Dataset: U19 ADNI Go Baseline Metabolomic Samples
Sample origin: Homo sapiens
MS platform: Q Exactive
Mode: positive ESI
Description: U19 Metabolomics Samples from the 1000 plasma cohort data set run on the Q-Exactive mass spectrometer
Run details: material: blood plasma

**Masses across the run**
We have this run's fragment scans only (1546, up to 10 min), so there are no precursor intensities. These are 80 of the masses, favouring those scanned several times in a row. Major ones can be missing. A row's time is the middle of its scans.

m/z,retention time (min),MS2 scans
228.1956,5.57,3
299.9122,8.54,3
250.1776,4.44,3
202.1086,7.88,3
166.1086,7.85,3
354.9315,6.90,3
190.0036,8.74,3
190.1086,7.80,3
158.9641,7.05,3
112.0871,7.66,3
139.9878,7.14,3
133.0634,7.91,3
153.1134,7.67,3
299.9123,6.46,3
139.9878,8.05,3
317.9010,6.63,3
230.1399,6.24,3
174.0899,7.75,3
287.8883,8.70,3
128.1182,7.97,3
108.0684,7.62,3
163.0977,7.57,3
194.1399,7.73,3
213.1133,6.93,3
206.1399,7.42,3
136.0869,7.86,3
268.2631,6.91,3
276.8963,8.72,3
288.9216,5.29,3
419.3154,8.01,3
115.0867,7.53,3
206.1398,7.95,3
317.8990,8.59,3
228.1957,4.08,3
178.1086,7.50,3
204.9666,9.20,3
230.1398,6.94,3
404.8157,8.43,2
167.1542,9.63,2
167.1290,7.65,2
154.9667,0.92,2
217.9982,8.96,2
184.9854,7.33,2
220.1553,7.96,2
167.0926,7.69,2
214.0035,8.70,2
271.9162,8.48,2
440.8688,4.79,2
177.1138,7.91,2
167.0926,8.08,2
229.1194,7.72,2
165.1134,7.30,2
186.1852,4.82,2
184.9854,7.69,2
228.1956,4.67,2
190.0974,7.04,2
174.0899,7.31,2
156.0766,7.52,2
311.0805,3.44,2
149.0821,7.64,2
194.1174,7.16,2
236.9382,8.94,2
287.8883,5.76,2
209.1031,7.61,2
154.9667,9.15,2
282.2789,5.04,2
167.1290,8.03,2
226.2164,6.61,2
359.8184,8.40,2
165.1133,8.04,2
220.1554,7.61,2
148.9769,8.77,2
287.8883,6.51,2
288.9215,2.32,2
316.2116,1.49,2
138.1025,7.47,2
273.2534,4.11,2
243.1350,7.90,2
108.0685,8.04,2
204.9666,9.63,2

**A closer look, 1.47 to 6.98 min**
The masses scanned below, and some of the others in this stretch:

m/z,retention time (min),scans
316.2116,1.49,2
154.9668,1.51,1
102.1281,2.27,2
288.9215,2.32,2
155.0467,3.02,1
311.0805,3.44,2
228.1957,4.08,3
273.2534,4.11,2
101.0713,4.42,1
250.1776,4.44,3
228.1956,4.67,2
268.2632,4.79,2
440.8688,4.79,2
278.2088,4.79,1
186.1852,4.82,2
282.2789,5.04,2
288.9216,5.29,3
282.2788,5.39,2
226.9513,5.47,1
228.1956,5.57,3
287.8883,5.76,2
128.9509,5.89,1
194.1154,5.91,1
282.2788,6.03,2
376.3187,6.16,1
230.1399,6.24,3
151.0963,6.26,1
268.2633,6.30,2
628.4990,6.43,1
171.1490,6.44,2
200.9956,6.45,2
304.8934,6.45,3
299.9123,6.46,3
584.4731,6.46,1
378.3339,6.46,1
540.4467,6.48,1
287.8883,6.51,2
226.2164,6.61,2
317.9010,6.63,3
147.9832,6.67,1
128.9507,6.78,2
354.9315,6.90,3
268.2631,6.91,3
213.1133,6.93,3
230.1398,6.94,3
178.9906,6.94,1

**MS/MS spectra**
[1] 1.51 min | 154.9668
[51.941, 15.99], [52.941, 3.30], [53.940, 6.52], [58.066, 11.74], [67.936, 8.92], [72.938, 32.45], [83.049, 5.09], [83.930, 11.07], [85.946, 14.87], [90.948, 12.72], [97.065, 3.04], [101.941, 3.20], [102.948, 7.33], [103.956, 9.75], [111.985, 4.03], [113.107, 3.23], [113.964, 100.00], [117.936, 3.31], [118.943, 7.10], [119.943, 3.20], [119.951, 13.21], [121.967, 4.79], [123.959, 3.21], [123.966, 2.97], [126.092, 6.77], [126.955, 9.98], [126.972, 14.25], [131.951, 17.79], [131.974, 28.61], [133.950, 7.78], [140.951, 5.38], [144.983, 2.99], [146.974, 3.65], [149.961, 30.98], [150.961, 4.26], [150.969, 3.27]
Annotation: Reads as inorganic or metal-containing ion.

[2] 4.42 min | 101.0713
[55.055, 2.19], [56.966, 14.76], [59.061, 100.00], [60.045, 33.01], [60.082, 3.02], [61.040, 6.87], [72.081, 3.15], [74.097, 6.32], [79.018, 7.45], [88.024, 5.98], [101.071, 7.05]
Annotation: Ion formula probably C4H9N2O+.
Peak formulas, by exact mass:
- 101.071 precursor
- 60.045 C2H6NO+
- 59.061 C2H7N2+

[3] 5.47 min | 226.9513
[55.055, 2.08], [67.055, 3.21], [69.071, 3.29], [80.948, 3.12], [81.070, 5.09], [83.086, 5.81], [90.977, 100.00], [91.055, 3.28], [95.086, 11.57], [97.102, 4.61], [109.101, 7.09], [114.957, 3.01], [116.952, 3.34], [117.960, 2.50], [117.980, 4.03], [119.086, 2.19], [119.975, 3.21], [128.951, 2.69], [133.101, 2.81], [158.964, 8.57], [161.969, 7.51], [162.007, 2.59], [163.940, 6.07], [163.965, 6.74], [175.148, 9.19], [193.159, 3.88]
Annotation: Not annotated.

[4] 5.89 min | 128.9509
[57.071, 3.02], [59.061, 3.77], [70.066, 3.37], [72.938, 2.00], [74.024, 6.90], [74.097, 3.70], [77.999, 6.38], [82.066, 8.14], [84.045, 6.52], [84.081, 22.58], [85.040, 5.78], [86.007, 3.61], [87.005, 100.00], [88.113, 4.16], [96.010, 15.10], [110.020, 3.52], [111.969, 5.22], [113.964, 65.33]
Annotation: Not annotated.

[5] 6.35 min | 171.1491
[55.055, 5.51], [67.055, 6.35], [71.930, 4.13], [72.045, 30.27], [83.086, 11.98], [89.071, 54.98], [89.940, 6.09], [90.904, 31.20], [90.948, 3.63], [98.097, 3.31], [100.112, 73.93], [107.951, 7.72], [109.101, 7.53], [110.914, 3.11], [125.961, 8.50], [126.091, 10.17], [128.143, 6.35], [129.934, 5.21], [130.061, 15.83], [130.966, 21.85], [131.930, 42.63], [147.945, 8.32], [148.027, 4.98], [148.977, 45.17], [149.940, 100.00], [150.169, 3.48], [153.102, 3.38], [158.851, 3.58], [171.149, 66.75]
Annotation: Ion formula probably C9H19N2O+. Much of the strong signal is not assigned to this ion.

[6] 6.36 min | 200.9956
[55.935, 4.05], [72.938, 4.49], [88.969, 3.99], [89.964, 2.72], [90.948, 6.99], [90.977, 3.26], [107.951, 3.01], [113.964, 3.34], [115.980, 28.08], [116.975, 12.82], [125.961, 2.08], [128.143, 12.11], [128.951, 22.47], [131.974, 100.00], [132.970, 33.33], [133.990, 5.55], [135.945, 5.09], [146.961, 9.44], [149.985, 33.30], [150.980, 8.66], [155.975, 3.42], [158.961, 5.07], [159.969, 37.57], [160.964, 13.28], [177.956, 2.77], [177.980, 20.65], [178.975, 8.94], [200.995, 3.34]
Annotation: Reads as inorganic or metal-containing ion.

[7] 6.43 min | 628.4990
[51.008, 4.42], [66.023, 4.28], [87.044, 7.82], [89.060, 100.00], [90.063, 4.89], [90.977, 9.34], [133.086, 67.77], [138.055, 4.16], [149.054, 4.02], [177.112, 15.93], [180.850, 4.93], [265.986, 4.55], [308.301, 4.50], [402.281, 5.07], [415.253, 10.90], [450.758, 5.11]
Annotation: Tentatively CCCCCCCCCCCCCCOCCOCCOCCOCCOCCOCCOCCOCCOCCO or a related isomer (C32H66O10, [M+NH4]+). Likely class: Organooxygen compounds.
Peak formulas, by exact mass:
- 415.253 C18H39O10+
- 177.112 C8H17O4+
- 133.086 C6H13O3+
- 89.060 C4H9O2+
- 87.044 C4H7O2+

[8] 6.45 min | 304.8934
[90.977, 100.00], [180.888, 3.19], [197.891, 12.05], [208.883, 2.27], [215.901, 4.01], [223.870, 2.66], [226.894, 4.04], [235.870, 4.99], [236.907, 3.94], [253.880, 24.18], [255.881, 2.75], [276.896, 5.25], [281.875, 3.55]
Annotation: Reads as inorganic or metal-containing ion.

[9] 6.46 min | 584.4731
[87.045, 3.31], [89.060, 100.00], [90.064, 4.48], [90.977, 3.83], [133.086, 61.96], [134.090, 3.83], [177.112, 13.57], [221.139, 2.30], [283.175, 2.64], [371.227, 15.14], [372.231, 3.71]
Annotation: Tentatively CCCCCCCCCCCCCCOCCOCCOCCOCCOCCOCCOCCOCCO or a related isomer (C30H62O9, [M+NH4]+). Likely class: Organooxygen compounds.
Peak formulas, by exact mass:
- 371.227 C16H35O9+
- 177.112 C8H17O4+
- 133.086 C6H13O3+
- 89.060 C4H9O2+

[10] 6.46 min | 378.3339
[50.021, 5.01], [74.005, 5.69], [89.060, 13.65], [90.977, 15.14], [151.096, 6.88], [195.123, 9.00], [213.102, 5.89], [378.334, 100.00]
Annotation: Composition C22H45NNaO2+; not identified further. This ion alone may not settle the call.

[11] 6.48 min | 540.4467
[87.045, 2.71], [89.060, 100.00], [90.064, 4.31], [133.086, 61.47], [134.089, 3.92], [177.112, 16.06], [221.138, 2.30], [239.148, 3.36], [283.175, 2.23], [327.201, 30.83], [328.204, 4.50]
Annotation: Tentatively CCCCCCCCCCCCCCOCCOCCOCCOCCOCCOCCOCCO or a related isomer (C28H58O8, [M+NH4]+). Likely class: Organooxygen compounds.
Peak formulas, by exact mass:
- 327.201 C14H31O8+

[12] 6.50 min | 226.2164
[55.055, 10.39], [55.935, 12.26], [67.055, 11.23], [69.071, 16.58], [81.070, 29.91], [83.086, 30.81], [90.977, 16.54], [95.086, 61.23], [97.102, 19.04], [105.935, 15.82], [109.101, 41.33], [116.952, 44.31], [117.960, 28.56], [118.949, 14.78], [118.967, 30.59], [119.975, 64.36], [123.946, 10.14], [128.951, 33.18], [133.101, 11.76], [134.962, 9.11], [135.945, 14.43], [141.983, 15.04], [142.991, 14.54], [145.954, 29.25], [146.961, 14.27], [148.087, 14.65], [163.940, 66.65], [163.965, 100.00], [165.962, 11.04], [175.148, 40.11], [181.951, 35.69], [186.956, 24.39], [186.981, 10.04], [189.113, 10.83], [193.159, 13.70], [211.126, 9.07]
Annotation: Ion formula probably C14H28NO+. The call may need more than this one scan. Much of the strong signal is not assigned to this ion.

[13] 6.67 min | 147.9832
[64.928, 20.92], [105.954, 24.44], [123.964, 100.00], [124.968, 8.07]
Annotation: Reads as inorganic or metal-containing ion.

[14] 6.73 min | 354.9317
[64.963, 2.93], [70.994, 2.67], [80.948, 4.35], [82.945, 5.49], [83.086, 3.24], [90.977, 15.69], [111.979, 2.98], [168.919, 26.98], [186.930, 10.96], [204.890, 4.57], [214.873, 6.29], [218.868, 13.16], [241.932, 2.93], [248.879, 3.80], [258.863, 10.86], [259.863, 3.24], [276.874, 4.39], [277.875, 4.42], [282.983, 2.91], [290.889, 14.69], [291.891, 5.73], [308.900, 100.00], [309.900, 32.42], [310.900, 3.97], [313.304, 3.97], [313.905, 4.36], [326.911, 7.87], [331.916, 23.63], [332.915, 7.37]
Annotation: Reads as inorganic or metal-containing ion.

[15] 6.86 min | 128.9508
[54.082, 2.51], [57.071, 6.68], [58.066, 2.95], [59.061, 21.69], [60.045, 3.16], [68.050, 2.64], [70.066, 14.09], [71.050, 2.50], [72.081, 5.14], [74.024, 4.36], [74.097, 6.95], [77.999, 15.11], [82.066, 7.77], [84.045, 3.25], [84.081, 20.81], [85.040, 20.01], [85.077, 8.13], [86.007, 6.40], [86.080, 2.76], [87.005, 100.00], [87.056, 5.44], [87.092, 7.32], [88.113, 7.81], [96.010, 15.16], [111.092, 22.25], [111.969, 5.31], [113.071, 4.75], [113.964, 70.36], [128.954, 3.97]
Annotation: No annotation.

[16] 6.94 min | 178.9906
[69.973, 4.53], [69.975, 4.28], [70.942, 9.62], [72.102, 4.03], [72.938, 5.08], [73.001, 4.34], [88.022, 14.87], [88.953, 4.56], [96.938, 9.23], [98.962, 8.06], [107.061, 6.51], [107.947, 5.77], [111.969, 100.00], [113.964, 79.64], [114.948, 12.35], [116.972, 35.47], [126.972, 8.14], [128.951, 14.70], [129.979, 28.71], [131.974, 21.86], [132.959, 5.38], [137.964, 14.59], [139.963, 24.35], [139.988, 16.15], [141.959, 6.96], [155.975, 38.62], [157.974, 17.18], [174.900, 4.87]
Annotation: Reads as inorganic or metal-containing ion.

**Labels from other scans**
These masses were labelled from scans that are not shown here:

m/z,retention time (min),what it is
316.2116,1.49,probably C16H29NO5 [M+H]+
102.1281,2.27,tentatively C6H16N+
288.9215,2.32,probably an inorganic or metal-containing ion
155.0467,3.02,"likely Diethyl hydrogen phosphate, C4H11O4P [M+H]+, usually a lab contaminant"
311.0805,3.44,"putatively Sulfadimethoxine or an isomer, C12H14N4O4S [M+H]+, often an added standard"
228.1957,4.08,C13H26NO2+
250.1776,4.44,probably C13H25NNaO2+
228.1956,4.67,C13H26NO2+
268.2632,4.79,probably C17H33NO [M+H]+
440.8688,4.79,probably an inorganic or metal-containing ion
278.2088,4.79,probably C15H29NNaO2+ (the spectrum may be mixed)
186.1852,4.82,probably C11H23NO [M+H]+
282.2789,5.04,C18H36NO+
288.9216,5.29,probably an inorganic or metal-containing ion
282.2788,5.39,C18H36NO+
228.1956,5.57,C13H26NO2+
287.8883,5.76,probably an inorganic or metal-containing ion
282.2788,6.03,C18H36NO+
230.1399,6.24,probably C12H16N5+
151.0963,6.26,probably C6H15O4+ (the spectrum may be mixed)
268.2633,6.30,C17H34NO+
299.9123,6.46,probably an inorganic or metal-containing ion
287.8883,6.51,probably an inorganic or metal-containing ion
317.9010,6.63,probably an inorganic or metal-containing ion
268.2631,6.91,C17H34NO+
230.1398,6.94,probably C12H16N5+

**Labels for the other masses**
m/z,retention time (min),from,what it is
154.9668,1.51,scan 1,probably an inorganic or metal-containing ion
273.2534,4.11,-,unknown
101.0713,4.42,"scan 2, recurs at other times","tentatively C4H9N2O+ (perhaps background, or a peak's tail)"
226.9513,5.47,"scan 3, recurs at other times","unknown (perhaps background, or a peak's tail)"
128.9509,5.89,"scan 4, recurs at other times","unknown (perhaps background, or a peak's tail)"
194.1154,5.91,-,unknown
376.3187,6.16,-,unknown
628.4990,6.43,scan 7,"tentatively CCCCCCCCCCCCCCOCCOCCOCCOCCOCCOCCOCCOCCOCCO or an isomer, C32H66O10 [M+NH4]+, usually a lab contaminant"
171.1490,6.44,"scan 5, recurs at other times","tentatively C9H19N2O+ (the spectrum may be mixed) (perhaps background, or a peak's tail)"
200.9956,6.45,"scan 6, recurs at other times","probably an inorganic or metal-containing ion (perhaps background, or a peak's tail)"
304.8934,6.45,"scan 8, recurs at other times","probably an inorganic or metal-containing ion (perhaps background, or a peak's tail)"
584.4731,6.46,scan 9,"tentatively CCCCCCCCCCCCCCOCCOCCOCCOCCOCCOCCOCCOCCO or an isomer, C30H62O9 [M+NH4]+, usually a lab contaminant"
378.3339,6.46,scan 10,probably C22H45NNaO2+
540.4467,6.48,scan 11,"tentatively CCCCCCCCCCCCCCOCCOCCOCCOCCOCCOCCOCCO or an isomer, C28H58O8 [M+NH4]+, usually a lab contaminant"
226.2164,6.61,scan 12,tentatively C14H28NO+ (the spectrum may be mixed)
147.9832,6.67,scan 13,probably an inorganic or metal-containing ion
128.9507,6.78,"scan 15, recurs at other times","unknown (perhaps background, or a peak's tail)"
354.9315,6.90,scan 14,probably an inorganic or metal-containing ion
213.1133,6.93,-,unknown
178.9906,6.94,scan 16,probably an inorganic or metal-containing ion